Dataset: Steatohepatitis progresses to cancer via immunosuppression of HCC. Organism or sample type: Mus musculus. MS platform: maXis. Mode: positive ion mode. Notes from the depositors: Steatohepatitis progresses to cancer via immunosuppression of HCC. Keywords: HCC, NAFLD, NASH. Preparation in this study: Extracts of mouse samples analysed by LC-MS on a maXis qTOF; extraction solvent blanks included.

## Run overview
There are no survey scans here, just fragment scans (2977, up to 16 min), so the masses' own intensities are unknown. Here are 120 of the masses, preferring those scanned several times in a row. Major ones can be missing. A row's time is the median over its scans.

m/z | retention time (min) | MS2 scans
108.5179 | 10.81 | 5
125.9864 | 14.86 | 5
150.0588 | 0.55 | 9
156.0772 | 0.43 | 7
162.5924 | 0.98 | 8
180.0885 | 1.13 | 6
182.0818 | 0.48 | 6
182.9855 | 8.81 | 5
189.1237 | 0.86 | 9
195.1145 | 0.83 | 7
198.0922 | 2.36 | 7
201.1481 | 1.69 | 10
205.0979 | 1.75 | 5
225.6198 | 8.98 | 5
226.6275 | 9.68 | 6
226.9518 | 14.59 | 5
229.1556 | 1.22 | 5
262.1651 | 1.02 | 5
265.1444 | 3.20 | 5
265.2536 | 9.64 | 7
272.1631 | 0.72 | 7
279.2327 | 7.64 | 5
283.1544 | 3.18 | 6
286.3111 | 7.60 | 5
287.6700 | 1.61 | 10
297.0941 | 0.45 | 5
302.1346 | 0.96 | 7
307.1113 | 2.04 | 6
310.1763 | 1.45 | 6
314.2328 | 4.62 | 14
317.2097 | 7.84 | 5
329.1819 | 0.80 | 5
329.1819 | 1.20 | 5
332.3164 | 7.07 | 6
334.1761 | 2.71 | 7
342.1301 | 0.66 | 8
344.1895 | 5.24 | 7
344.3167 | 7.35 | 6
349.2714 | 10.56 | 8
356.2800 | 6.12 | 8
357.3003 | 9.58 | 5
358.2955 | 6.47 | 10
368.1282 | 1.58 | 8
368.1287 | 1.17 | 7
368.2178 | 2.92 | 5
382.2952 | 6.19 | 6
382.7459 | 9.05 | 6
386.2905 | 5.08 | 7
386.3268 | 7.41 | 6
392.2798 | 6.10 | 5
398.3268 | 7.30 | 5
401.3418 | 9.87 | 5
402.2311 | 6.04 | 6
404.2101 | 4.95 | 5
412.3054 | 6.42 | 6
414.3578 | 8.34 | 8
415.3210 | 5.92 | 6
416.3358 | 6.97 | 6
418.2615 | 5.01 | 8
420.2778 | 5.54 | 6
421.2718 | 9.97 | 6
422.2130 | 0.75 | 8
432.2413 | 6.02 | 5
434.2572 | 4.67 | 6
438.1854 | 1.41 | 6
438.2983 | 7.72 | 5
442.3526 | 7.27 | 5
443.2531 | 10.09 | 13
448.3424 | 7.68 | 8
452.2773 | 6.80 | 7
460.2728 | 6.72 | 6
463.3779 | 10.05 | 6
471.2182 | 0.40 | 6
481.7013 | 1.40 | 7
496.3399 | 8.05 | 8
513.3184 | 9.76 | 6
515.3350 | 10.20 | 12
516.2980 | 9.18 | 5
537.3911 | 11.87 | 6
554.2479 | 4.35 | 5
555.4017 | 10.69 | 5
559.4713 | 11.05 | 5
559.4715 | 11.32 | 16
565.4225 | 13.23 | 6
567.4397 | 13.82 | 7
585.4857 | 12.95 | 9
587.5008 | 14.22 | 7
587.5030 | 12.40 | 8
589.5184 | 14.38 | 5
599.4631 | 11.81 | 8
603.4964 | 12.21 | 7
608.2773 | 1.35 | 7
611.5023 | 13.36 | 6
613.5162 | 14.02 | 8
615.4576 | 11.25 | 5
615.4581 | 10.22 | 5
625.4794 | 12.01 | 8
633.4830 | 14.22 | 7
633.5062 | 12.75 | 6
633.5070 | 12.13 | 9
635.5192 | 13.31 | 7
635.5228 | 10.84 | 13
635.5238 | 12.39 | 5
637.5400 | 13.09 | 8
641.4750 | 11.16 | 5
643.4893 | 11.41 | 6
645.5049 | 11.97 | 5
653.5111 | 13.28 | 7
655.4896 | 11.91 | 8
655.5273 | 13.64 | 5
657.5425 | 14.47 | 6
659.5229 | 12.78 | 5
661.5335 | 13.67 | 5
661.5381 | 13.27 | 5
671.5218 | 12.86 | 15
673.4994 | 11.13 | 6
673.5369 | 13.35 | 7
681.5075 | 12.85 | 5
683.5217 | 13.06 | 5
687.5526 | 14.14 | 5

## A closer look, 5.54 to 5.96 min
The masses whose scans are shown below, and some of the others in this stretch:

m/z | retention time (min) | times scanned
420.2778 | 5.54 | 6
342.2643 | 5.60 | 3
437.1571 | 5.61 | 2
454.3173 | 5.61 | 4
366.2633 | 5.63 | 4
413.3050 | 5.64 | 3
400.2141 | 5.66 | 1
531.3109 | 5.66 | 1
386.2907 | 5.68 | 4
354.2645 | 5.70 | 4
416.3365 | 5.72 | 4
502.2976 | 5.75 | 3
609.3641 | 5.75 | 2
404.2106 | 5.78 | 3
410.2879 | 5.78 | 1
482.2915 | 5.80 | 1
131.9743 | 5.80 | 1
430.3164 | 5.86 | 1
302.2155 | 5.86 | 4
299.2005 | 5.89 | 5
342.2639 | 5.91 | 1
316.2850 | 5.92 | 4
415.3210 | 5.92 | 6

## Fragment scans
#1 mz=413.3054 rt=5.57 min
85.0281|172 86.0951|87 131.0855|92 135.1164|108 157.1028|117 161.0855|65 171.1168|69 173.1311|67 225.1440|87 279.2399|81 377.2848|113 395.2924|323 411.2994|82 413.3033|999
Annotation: Neutral losses: 2 H2O to 377.2848. Fragments with one fitting formula: 171.1168 C13H15+, 135.1164 C10H15+, 131.0855 C10H11+, 85.0281 C4H5O2+.

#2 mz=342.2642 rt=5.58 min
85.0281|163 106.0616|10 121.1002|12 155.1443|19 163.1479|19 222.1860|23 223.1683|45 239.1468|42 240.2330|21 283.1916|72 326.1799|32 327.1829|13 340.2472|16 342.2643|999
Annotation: acylcarnitine; CAR 12:1; C19H35NO4; [M+H]+.
Fragment ions: 85.0281 C4H5O2+ | 121.1002 C9H13+ | 155.1443 C10H19O+ | 163.1479 C12H19+ | 222.1860 C14H24NO+ | 223.1683 C14H23O2+ | 240.2330 C15H30NO+ | 283.1916 C16H27O4+ (C3H9N lost) | 342.2643 precursor

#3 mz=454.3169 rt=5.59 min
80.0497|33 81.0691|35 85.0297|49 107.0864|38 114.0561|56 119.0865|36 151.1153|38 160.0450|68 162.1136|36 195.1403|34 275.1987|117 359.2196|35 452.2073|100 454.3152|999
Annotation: Tentative composition C25H44NO6+.

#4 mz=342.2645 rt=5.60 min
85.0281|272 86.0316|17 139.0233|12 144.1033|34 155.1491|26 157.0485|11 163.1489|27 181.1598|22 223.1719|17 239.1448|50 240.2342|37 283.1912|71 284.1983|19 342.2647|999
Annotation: Fragments are those of a acylcarnitine. Mass fits CAR 12:1, C19H35NO4, as [M+H]+.
Fragment ions: 85.0281 C4H5O2+ | 163.1489 C12H19+ | 181.1598 C12H21O+ | 283.1912 C16H27O4+ (C3H9N lost) | 342.2647 precursor

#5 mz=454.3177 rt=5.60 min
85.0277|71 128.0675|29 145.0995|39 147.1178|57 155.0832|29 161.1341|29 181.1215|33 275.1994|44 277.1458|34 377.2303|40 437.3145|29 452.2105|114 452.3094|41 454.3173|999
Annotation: Fragments with one fitting formula: 147.1178 C11H15+.

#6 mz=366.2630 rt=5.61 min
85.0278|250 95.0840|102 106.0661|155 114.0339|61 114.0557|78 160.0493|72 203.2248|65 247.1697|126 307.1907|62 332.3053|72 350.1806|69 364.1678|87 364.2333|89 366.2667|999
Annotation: [M+H]+ of CAR 14:3, C21H35NO4 (rule-based lipid annotation).
Fragment ions: 85.0278 C4H5O2+ | 106.0661 C7H8N+ | 114.0557 C5H8NO2+ | 247.1697 C16H23O2+ | 307.1907 C18H27O4+ (C3H9N lost) | 366.2667 precursor

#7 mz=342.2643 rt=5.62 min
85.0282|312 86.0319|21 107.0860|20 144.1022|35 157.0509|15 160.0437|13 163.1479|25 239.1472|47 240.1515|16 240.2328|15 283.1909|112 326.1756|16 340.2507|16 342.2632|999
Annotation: CAR 12:1, C19H35NO4, [M+H]+; acylcarnitine by its class-specific fragments.
Fragment ions: 85.0282 C4H5O2+ | 107.0860 C8H11+ | 144.1022 C7H14NO2+ | 163.1479 C12H19+ | 240.2328 C15H30NO+ | 283.1909 C16H27O4+ (C3H9N lost) | 342.2632 precursor

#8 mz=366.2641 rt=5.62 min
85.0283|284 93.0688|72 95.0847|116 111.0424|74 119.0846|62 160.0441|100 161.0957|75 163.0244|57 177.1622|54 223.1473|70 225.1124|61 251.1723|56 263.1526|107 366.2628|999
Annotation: The ion is C21H36NO4+.

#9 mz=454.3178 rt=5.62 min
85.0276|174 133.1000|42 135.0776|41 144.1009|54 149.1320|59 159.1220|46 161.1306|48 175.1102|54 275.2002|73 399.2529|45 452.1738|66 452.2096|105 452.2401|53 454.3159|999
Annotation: acylcarnitine; CAR 18:3;O2; C25H43NO6; [M+H]+. Only the carbons, unsaturation and extra oxygens of the chain are known.
Fragment ions: 85.0276 C4H5O2+ | 149.1320 C11H17+ | 275.2002 C18H27O2+ | 454.3159 precursor

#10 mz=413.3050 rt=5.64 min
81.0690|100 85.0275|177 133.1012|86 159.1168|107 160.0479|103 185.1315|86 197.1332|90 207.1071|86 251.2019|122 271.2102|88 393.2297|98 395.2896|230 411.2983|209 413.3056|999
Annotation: Fragments with one fitting formula: 159.1168 C12H15+, 133.1012 C10H13+.

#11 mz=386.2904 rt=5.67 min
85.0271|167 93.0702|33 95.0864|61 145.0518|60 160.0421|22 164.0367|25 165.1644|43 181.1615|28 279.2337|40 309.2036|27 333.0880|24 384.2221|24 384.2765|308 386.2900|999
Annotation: Tentative composition C21H40NO5+.

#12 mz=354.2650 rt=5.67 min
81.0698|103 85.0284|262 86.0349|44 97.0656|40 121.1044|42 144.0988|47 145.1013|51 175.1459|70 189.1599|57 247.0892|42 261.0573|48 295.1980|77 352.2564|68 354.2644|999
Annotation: Tentative composition C20H36NO4+.

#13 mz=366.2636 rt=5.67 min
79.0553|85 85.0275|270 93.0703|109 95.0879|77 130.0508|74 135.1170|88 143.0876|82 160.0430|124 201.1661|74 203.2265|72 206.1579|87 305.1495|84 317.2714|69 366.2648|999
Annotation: Tentative composition C21H36NO4+.

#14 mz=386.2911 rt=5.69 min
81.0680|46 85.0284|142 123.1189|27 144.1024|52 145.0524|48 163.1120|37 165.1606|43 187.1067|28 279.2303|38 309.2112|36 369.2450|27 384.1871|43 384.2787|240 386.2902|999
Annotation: CAR 14:1;O, C21H39NO5, [M+H]+; acylcarnitine by its class-specific fragments.
Fragment ions: 85.0284 C4H5O2+ | 144.1024 C7H14NO2+ | 145.0524 C9H7NO+• | 163.1120 C11H15O+ | 279.2303 C18H31O2+ | 386.2902 precursor

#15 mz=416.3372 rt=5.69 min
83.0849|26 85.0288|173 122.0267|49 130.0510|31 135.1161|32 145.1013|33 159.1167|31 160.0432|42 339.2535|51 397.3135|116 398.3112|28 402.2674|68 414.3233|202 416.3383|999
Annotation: acylcarnitine; CAR 16:0;O; C23H45NO5; [M+H]+.
Fragment ions: 83.0849 C6H11+ | 85.0288 C4H5O2+ | 130.0510 C5H8NO3+ | 135.1161 C10H15+ | 145.1013 C11H13+ | 159.1167 C12H15+ | 339.2535 C20H35O4+ | 416.3383 precursor

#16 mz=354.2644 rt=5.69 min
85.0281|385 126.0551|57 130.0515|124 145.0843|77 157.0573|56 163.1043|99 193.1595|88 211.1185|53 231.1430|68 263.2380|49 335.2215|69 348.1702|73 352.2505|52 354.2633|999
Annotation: Tentative composition C20H36NO4+.

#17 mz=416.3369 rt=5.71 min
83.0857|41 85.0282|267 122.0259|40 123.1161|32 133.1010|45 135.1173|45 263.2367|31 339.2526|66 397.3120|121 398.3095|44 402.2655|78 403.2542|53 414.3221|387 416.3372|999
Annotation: Tentative composition C23H46NO5+.

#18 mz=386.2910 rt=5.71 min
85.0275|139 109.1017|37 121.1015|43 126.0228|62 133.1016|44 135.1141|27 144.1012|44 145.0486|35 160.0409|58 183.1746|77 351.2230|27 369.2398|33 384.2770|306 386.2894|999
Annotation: Lipid: CAR 14:1;O (C21H39NO5, [M+H]+).
Fragment ions: 85.0275 C4H5O2+ | 109.1017 C8H13+ | 121.1015 C9H13+ | 133.1016 C10H13+ | 144.1012 C7H14NO2+ | 145.0486 C6H9O4+ | 183.1746 C12H23O+ | 386.2894 precursor

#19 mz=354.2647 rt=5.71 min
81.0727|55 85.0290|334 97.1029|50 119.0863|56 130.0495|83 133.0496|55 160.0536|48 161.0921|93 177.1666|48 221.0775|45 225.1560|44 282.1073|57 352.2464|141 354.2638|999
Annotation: Tentative composition C20H36NO4+.

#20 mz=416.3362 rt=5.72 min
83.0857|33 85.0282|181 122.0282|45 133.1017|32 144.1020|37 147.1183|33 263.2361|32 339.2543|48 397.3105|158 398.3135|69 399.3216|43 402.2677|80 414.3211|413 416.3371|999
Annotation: CAR 16:0;O, C23H45NO5, [M+H]+; acylcarnitine by its class-specific fragments.
Fragment ions: 83.0857 C6H11+ | 85.0282 C4H5O2+ | 133.1017 C10H13+ | 144.1020 C7H14NO2+ | 339.2543 C20H35O4+ | 416.3371 precursor

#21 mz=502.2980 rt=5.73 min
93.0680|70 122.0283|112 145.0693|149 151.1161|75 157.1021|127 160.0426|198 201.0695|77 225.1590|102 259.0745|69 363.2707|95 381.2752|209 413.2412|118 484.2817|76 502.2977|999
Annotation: Fragments with one fitting formula: 157.1021 C12H13+.

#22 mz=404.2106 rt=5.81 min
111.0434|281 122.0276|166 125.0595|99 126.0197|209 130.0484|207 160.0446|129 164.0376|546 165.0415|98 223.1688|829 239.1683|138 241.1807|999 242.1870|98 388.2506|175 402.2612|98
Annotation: Tentative composition C19H34NO6S+. Estimated probability 0.80.
Fragment ions: 111.0434 C6H7O2+ | 122.0276 C3H8NO2S+ | 125.0595 C7H9O2+ | 126.0197 C5H4NO3+ | 164.0376 C5H10NO3S+ | 223.1688 C14H23O2+ | 239.1683 C17H21N+• | 241.1807 C14H25O3+

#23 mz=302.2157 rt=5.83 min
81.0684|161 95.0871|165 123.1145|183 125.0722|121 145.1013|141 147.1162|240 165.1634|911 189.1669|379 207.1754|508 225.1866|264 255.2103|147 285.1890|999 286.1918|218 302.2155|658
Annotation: The ion is C16H32NO2S+. A better scan would help confirm this. Estimated probability 0.95.
Fragment ions: 145.1013 C11H13+ | 147.1162 C11H15+ | 165.1634 C12H21+ | 189.1669 C11H25S+ | 207.1754 C14H23O+ | 225.1866 C14H25O2+ (C2H7NS lost) | 285.1890 C16H29O2S+ (NH3 lost) | 302.2155 precursor

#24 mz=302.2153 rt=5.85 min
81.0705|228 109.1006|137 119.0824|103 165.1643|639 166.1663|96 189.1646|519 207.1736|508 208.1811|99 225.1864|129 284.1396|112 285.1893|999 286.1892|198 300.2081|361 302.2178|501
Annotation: Neutral losses: NH3 to 285.1893. Formula candidates: C16H32NO2S+ 0.55. If right, neutral C16H31NO2S, [M+H]+. Under C16H32NO2S+: assigned ions: 285.1893 C16H29O2S+, 225.1864 C14H25O2+, 207.1736 C14H23O+, 189.1646 C14H21+, 165.1643 C12H21+, 109.1006 C8H13+, 81.0705 C6H9+.

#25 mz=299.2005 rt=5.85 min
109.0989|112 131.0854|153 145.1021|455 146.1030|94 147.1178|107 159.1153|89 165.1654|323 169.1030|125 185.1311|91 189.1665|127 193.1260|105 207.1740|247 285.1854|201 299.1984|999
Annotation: Fragments with one fitting formula: 147.1178 C11H15+, 145.1021 C11H13+, 131.0854 C10H11+.

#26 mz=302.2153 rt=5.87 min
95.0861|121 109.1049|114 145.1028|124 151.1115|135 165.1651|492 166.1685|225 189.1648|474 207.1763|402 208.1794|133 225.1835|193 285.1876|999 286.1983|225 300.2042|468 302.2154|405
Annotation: The ion is C16H32NO2S+. Estimated probability 0.97.
Fragment ions: 95.0861 C7H11+ | 151.1115 C10H15O+ | 165.1651 C12H21+ | 189.1648 C14H21+ | 285.1876 C16H29O2S+ (NH3 lost) | 302.2154 precursor

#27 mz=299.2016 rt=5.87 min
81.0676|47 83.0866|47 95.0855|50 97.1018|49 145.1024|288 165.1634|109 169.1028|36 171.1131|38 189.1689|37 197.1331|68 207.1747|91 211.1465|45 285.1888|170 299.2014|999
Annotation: Tentative composition C20H27O2+. Estimated probability 0.87.
Fragment ions: 83.0866 C6H11+ | 95.0855 C7H11+ | 97.1018 C7H13+ | 145.1024 C11H13+ | 165.1634 C12H21+ | 197.1331 C15H17+ | 207.1747 C14H23O+ (C6H4O lost) | 299.2014 precursor

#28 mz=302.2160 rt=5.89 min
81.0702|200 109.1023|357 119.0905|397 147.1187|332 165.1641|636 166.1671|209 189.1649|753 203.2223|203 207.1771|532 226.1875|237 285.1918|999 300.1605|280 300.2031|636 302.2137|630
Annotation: Tentative composition C16H32NO2S+. A better scan would help confirm this.

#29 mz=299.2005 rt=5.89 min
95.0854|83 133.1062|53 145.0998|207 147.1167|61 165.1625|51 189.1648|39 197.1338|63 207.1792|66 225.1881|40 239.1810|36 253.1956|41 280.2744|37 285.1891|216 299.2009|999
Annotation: The ion is C20H27O2+.

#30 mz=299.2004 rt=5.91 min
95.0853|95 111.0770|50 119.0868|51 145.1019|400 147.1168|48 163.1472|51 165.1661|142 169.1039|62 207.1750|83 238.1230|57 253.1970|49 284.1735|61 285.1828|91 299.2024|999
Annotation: The ion is C20H27O2+. Estimated probability 0.97.
Fragment ions: 95.0853 C7H11+ | 119.0868 C9H11+ | 145.1019 C11H13+ | 147.1168 C11H15+ | 163.1472 C12H19+ | 207.1750 C14H23O+ (C6H4O lost) | 253.1970 C19H25+ (CH2O2 lost) | 299.2024 precursor

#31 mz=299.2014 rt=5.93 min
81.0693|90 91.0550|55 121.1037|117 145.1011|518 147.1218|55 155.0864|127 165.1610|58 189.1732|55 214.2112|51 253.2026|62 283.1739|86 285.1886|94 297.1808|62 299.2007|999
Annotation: Tentative composition C20H27O2+. Estimated probability 0.86.
Fragment ions: 81.0693 C6H9+ | 91.0550 C7H7+ | 145.1011 C11H13+ | 155.0864 C12H11+ | 299.2007 precursor

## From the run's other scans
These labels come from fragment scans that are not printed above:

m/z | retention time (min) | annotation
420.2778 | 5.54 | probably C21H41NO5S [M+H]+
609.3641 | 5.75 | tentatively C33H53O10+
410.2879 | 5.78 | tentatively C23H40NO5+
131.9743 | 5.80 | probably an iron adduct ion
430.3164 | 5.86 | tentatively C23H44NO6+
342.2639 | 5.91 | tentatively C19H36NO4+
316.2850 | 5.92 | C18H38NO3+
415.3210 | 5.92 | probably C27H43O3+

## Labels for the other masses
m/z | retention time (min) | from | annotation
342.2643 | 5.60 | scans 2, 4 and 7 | CAR 12:1, C19H35NO4 [M+H]+
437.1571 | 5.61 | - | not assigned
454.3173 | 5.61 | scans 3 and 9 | CAR 18:3;O2, C25H43NO6 [M+H]+
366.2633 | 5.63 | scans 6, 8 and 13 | CAR 14:3, C21H35NO4 [M+H]+
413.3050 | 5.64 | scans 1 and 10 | not assigned
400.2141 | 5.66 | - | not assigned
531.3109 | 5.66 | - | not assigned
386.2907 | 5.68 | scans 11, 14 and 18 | CAR 14:1;O, C21H39NO5 [M+H]+
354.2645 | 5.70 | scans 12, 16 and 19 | tentatively C20H36NO4+
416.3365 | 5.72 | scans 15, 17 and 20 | CAR 16:0;O, C23H45NO5 [M+H]+
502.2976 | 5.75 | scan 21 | not assigned
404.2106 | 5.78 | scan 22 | tentatively C19H34NO6S+
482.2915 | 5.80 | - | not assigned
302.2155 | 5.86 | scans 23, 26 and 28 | probably C16H32NO2S+
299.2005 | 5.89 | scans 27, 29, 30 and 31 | tentatively C20H27O2+